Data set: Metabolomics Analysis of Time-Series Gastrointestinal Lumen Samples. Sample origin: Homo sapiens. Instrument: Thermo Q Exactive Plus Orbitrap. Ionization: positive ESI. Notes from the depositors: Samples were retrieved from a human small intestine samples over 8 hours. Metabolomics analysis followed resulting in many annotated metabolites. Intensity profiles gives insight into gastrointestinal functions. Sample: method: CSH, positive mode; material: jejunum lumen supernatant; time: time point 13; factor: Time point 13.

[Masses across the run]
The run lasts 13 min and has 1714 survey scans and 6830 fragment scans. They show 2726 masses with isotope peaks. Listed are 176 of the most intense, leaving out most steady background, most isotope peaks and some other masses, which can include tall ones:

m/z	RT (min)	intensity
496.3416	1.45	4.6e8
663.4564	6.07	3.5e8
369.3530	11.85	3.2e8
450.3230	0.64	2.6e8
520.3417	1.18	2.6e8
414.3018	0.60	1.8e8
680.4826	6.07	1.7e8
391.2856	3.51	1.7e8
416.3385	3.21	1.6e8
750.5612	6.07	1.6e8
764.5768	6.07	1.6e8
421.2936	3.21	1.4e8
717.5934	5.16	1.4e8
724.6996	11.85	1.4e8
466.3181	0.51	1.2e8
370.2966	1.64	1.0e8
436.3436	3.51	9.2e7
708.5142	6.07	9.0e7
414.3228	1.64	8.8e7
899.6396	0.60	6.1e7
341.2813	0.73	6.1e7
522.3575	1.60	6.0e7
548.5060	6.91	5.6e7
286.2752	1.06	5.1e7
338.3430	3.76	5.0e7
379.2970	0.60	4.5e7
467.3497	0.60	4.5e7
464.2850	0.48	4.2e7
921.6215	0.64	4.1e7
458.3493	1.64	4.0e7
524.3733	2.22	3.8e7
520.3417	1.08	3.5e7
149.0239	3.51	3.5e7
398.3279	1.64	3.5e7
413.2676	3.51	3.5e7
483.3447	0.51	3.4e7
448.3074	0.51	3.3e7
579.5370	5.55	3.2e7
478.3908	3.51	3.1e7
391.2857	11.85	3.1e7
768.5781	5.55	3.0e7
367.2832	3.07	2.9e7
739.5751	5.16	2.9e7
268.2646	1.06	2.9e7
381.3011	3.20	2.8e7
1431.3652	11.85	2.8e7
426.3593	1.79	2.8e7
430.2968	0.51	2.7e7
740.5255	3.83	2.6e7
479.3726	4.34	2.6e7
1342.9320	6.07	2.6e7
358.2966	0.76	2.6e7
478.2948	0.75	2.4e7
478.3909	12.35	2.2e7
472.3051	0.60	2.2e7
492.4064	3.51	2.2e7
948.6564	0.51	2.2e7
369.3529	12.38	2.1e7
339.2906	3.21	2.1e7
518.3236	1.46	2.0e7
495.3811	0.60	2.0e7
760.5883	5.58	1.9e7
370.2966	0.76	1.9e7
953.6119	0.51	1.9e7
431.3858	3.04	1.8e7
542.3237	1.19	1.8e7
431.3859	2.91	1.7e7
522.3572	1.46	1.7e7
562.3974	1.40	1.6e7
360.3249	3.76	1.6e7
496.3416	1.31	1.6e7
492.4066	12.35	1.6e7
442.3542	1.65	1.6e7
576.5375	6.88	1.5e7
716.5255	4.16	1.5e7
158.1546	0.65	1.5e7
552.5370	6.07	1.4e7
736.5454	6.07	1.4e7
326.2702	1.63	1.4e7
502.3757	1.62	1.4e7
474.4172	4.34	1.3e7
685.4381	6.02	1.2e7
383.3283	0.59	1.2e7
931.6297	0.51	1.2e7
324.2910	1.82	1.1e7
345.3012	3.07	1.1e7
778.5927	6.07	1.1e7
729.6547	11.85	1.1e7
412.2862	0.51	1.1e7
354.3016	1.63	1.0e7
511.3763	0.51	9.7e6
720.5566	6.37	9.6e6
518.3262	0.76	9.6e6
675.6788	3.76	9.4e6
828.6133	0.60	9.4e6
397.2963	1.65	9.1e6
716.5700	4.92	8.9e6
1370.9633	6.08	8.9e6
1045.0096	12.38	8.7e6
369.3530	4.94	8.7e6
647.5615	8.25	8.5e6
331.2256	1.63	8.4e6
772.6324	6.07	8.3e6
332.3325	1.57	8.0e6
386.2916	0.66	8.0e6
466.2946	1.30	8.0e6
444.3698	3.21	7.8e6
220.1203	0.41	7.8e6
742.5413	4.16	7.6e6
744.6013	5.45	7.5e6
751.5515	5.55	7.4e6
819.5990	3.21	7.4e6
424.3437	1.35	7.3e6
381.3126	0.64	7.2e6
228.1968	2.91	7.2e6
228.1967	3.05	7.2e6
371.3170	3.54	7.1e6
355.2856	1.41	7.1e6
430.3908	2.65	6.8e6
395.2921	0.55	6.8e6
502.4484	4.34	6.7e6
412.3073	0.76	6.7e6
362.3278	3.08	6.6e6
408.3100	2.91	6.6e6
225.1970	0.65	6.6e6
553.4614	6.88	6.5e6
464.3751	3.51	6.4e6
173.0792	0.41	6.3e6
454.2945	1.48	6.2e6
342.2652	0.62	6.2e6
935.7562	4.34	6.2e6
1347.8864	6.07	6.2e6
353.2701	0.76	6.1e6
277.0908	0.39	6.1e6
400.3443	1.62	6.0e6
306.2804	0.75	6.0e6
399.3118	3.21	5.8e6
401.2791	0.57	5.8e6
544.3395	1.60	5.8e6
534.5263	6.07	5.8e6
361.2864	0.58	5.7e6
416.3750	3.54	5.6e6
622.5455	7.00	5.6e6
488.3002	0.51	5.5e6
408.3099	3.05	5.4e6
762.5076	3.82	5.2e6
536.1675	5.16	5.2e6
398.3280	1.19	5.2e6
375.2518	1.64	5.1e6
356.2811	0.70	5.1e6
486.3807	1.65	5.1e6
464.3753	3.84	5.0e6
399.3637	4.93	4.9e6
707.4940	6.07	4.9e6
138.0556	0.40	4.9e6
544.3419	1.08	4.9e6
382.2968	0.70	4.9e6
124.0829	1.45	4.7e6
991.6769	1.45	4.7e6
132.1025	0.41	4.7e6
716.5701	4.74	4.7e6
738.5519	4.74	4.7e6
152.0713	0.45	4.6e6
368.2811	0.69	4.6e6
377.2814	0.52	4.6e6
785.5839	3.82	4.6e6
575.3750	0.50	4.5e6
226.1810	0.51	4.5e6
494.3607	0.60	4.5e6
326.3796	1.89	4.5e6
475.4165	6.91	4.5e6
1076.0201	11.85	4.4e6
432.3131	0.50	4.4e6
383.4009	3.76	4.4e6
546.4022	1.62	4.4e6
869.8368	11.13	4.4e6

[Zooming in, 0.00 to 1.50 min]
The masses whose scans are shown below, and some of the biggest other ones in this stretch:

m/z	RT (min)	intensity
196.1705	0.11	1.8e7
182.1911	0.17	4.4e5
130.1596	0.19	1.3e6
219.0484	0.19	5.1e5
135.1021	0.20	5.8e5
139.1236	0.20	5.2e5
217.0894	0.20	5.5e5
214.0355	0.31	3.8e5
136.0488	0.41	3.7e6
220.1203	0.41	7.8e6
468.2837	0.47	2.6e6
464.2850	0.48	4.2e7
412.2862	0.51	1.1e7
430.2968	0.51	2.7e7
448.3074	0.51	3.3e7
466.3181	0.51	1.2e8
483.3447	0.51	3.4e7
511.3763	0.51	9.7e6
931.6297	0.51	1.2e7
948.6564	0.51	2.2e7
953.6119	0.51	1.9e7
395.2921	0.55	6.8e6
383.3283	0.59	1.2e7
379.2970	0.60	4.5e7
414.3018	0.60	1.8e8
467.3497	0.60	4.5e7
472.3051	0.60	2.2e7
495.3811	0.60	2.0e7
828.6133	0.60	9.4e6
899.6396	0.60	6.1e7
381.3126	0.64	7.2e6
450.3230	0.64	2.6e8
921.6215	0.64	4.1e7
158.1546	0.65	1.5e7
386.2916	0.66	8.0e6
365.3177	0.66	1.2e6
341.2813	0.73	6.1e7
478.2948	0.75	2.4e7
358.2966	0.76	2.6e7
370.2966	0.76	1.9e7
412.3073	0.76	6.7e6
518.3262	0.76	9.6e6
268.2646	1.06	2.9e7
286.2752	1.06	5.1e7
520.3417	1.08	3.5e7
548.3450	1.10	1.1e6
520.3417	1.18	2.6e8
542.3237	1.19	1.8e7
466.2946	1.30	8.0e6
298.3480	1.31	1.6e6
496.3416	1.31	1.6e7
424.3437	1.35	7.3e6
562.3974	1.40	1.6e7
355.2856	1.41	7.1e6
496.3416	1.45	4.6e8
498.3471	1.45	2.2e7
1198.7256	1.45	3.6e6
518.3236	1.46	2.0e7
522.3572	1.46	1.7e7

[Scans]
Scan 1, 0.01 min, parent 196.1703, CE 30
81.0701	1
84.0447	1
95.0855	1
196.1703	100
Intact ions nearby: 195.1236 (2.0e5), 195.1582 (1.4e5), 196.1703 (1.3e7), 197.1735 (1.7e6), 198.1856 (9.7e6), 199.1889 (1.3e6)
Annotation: The ion is C12H22NO+.
Assigned peaks:
- 81.0701: C6H9+
- 84.0447: C4H6NO+
- 95.0855: C7H11+
- 196.1703: C12H22NO+ (precursor)

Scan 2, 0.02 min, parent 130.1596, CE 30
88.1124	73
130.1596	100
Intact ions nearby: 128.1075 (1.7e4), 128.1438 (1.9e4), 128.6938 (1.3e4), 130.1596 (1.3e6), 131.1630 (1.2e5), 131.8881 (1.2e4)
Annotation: The ion is C8H20N+. Likely class: Organonitrogen compounds.
Assigned peaks:
- 88.1124: C5H14N+ (C3H6 lost)
- 130.1596: C8H20N+ (precursor)

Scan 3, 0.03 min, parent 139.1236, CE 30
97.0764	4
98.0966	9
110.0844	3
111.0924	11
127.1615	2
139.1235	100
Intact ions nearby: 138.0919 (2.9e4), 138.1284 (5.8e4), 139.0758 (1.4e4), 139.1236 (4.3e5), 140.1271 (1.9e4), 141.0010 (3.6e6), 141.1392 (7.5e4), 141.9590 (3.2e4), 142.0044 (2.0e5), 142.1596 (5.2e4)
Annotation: The ion is C8H15N2+.
Assigned peaks:
- 97.0764: C5H9N2+ (C3H6 lost)
- 98.0966: C6H12N+ (C2H3N lost)
- 111.0924: C6H11N2+ (C2H4 lost)
- 139.1235: C8H15N2+ (precursor)

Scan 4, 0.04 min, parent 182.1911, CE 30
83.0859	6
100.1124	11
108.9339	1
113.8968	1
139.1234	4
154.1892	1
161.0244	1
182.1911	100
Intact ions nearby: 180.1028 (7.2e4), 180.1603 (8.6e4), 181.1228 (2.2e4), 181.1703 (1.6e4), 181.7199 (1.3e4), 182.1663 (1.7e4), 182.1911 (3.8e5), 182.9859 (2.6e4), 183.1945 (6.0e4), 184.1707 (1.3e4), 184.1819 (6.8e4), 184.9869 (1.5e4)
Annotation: The ion is C12H24N+.
Assigned peaks:
- 83.0859: C6H11+ (C6H13N lost)
- 100.1124: C6H14N+ (C6H10 lost)
- 182.1911: C12H24N+ (precursor)

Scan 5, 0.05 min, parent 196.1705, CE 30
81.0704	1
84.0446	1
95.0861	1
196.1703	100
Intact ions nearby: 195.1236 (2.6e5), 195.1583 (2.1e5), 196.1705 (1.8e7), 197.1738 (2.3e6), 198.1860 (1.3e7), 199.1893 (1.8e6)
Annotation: The ion is C12H22NO+.
Assigned peaks:
- 81.0704: C6H9+
- 84.0446: C4H6NO+
- 95.0861: C7H11+
- 196.1703: C12H22NO+ (precursor)

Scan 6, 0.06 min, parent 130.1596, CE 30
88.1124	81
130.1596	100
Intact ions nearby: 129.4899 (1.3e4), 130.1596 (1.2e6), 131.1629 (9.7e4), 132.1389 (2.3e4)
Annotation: The ion is C8H20N+. Likely class: Organonitrogen compounds.
Assigned peaks:
- 88.1124: C5H14N+ (C3H6 lost)
- 130.1596: C8H20N+ (precursor)

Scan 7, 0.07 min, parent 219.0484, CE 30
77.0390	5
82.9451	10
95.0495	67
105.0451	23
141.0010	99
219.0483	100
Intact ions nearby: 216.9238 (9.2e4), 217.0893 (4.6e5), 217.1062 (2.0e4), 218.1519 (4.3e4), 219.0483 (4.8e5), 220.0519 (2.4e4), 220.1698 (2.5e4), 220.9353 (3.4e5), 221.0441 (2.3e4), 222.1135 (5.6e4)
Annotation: The ion is C12H11O2S+. Likely class: Benzene and substituted derivatives.
Assigned peaks:
- 77.0390: C6H5+
- 95.0495: C6H7O+
- 141.0010: C6H5O2S+ (C6H6 lost)
- 219.0483: C12H11O2S+ (precursor)

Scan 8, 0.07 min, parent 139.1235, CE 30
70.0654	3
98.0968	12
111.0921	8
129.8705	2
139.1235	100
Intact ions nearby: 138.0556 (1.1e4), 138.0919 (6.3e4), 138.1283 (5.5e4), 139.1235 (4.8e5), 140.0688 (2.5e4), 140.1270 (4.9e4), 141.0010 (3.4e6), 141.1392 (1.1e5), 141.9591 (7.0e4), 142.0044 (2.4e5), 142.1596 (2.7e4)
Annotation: The ion is C8H15N2+.
Assigned peaks:
- 70.0654: C4H8N+ (C4H7N lost)
- 98.0968: C6H12N+ (C2H3N lost)
- 111.0921: C6H11N2+ (C2H4 lost)
- 139.1235: C8H15N2+ (precursor)

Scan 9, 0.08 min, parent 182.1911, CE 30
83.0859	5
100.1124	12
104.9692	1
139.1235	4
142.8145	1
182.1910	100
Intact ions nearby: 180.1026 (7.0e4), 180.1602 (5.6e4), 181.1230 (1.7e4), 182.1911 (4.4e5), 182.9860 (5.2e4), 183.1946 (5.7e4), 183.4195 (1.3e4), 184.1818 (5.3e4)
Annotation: The ion is C12H24N+.
Assigned peaks:
- 83.0859: C6H11+ (C6H13N lost)
- 100.1124: C6H14N+ (C6H10 lost)
- 182.1910: C12H24N+ (precursor)

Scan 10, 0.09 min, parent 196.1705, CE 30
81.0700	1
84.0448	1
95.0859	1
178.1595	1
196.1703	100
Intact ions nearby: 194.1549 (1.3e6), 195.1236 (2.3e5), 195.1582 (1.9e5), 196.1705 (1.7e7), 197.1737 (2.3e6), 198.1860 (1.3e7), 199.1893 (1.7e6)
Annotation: The ion is C12H22NO+.
Assigned peaks:
- 81.0700: C6H9+
- 84.0448: C4H6NO+
- 95.0859: C7H11+
- 178.1595: C12H20N+ (H2O lost)
- 196.1703: C12H22NO+ (precursor)

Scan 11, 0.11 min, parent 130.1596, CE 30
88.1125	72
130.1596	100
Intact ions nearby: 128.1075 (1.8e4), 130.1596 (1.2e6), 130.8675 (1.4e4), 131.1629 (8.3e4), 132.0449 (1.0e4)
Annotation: The ion is C8H20N+. Likely class: Organonitrogen compounds.
Assigned peaks:
- 88.1125: C5H14N+ (C3H6 lost)
- 130.1596: C8H20N+ (precursor)

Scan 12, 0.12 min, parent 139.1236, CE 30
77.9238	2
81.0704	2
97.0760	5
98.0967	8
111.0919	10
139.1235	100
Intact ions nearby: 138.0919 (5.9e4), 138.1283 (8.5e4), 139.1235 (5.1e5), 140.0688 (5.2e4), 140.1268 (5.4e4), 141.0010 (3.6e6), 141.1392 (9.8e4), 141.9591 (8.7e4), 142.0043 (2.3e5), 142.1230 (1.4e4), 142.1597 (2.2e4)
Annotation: The ion is C8H15N2+.
Assigned peaks:
- 81.0704: C6H9+ (C2H6N2 lost)
- 97.0760: C5H9N2+ (C3H6 lost)
- 98.0967: C6H12N+ (C2H3N lost)
- 111.0919: C6H11N2+ (C2H4 lost)
- 139.1235: C8H15N2+ (precursor)

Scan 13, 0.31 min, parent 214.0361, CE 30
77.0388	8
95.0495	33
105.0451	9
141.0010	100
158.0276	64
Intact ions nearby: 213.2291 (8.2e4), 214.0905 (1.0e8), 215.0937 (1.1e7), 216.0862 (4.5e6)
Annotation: Small ions: 105.0451 C6H5N2+, 95.0495 C6H7O+, 77.0388 C6H5+. The spectrum may be mixed.

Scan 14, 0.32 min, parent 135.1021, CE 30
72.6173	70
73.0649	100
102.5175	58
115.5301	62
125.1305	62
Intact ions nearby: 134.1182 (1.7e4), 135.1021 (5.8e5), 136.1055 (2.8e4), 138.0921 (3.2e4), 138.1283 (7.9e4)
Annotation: The ion is C6H15O3+. This scan alone may not settle the call. Some main peaks are unassigned, so the spectrum may be mixed.

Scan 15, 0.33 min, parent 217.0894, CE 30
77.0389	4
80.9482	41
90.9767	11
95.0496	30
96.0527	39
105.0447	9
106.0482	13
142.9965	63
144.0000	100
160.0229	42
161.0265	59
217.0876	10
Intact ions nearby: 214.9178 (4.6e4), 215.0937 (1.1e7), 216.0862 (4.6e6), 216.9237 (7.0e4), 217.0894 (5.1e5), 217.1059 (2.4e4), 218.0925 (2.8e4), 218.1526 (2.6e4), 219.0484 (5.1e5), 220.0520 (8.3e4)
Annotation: Neutral losses: C4H8 to 161.0265. Small ions: 95.0496 C6H7O+.

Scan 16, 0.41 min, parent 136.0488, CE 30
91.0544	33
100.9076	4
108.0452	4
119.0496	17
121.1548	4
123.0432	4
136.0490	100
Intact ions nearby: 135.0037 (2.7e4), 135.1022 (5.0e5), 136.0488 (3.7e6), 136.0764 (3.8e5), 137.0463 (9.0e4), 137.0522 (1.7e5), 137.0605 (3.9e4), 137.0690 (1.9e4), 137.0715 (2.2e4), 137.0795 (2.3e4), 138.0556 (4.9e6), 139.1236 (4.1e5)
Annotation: No confident match or formula.

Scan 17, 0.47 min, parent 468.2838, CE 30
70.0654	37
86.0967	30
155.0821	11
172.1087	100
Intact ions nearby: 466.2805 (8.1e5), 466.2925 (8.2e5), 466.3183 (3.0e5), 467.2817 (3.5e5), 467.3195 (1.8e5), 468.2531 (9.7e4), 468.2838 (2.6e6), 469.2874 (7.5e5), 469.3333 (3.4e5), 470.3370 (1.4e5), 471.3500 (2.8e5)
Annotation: Ion formula probably C22H38N5O6+.
Assigned peaks:
- 70.0654: C4H8N+
- 86.0967: C5H12N+
- 155.0821: C7H11N2O2+
- 172.1087: C7H14N3O2+

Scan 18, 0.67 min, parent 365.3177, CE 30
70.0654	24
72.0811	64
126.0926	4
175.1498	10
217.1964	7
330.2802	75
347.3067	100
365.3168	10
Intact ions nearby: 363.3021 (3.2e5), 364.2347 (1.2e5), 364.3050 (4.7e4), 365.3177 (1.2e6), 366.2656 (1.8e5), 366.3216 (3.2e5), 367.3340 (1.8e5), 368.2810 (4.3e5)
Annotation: Ion formula probably C22H41N2O2+.
Assigned peaks:
- 70.0654: C4H8N+
- 72.0811: C4H10N+
- 126.0926: C7H12NO+
- 217.1964: C16H25+
- 330.2802: C22H36NO+ (H2O + NH3 lost)
- 347.3067: C22H39N2O+ (H2O lost)
- 365.3168: C22H41N2O2+ (precursor)

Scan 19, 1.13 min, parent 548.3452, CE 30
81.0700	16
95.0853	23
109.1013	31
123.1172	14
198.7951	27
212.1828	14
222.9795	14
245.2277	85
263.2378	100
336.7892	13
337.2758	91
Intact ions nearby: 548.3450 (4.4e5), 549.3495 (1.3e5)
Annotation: Tentative formulas, best first: C27H50NO10+ 0.86. If C27H50NO10+: fragments: 337.2758 C21H37O3+, 263.2378 C18H31O+, 245.2277 C18H29+, 123.1172 C9H15+, 109.1013 C8H13+, 95.0853 C7H11+, 81.0700 C6H9+.

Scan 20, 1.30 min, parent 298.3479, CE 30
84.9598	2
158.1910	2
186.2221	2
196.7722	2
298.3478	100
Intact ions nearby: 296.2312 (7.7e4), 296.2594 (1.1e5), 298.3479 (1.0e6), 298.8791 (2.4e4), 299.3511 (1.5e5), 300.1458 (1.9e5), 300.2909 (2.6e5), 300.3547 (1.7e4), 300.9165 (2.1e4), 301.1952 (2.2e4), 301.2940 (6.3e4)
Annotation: The ion is C20H44N+.

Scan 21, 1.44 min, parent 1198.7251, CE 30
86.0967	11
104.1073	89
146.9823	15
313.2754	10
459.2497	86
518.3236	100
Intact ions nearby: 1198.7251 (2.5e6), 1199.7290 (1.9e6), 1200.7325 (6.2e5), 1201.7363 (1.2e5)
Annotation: Small ions: 104.1073 C5H14NO+, 86.0967 C5H12N+.

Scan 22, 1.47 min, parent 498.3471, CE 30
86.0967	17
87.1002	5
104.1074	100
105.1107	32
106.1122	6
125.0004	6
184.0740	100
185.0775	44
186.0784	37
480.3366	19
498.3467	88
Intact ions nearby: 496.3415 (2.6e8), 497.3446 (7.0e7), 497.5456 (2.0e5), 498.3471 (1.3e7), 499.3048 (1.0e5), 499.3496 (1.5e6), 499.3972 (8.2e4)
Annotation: Neutral losses: H2O to 480.3366. Small ions: 104.1074 C5H14NO+, 86.0967 C5H12N+.

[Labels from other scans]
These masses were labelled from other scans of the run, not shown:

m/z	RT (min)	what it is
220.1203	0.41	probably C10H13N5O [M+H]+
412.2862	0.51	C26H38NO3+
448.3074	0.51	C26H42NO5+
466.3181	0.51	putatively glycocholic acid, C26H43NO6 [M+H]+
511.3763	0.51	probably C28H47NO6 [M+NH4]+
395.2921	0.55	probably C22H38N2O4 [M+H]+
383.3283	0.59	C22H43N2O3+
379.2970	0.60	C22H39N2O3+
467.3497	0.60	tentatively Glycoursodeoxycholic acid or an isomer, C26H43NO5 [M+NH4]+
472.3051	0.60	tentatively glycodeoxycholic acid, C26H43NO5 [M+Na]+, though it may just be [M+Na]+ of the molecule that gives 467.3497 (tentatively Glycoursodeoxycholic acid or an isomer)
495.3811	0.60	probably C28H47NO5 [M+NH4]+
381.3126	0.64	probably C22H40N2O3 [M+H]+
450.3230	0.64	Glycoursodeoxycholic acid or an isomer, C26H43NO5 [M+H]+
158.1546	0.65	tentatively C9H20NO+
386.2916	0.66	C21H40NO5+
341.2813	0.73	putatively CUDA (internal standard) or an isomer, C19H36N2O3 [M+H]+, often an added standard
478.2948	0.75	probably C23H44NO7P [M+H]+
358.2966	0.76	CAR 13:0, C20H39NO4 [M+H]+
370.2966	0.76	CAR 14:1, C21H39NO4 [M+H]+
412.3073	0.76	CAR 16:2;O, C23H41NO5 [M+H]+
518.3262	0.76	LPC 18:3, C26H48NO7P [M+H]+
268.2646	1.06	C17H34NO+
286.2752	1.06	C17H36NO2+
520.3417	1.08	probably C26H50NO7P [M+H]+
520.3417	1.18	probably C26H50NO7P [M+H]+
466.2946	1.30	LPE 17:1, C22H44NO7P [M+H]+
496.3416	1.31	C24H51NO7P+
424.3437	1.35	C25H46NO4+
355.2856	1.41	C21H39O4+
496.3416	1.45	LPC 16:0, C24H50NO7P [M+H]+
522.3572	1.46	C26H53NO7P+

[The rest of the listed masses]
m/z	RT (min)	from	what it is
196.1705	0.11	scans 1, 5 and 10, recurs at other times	C12H22NO+ (perhaps background, or a peak's tail)
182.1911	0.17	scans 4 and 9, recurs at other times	C12H24N+ (perhaps background, or a peak's tail)
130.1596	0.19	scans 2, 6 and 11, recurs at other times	C8H20N+ (perhaps background, or a peak's tail)
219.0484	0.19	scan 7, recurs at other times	C12H11O2S+ (perhaps background, or a peak's tail)
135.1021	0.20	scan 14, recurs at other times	probably C6H15O3+ (the spectrum may be mixed) (perhaps background, or a peak's tail)
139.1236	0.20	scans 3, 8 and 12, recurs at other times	C8H15N2+ (perhaps background, or a peak's tail)
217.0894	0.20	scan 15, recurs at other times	not assigned (perhaps background, or a peak's tail)
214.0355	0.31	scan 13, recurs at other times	not assigned (perhaps background, or a peak's tail)
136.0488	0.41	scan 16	not assigned
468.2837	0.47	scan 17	tentatively C22H38N5O6+
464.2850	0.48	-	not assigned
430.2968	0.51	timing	probably [M+H-2H2O]+ of the molecule that gives 466.3181 (putatively glycocholic acid)
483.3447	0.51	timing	probably [M+NH4]+ of the molecule that gives 466.3181 (putatively glycocholic acid)
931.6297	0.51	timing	probably [2M+H]+ of the molecule that gives 466.3181 (putatively glycocholic acid)
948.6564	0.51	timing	probably [2M+NH4]+ of the molecule that gives 466.3181 (putatively glycocholic acid)
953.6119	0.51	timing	probably [2M+Na]+ of the molecule that gives 466.3181 (putatively glycocholic acid)
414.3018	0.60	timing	probably [M+H-2H2O]+ of the molecule that gives 467.3497 (tentatively Glycoursodeoxycholic acid or an isomer)
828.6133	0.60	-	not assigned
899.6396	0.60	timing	probably [2M+H]+ of the molecule that gives 467.3497 (tentatively Glycoursodeoxycholic acid or an isomer)
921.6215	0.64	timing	probably [2M+Na]+ of the molecule that gives 450.3230 (Glycoursodeoxycholic acid or an isomer)
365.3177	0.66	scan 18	tentatively C22H41N2O2+
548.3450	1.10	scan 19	not assigned
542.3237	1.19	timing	probably [M+Na]+ of the molecule that gives 520.3417 (C26H50NO7P)
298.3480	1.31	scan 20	probably C20H44N+
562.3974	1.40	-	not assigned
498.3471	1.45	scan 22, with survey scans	probably an isotope peak of 496.3416
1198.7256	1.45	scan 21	not assigned
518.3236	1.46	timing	probably [M+Na]+ of the molecule that gives 496.3416 (LPC 16:0)

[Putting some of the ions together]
- At 0.51 min, 6 masses probably come from one molecule, putatively glycocholic acid (C26H43NO6): 466.3181 [M+H]+, 483.3447 [M+NH4]+, 430.2968 [M+H-2H2O]+, 931.6297 [2M+H]+, 953.6119 [2M+Na]+ and 948.6564 [2M+NH4]+.
- At 0.60 min, 3 masses probably come from one molecule, tentatively Glycoursodeoxycholic acid or an isomer (C26H43NO5): 467.3497 [M+NH4]+, 414.3018 [M+H-2H2O]+ and 899.6396 [2M+H]+.
- At 0.64 min, 2 masses probably come from one molecule, Glycoursodeoxycholic acid or an isomer (C26H43NO5): 450.3230 [M+H]+ and 921.6215 [2M+Na]+.
- At 1.18 min, 2 masses probably come from one molecule, C26H50NO7P: 520.3417 [M+H]+ and 542.3237 [M+Na]+.
- At 1.45 min, 2 masses probably come from one molecule, LPC 16:0 (C24H50NO7P): 496.3416 [M+H]+ and 518.3236 [M+Na]+.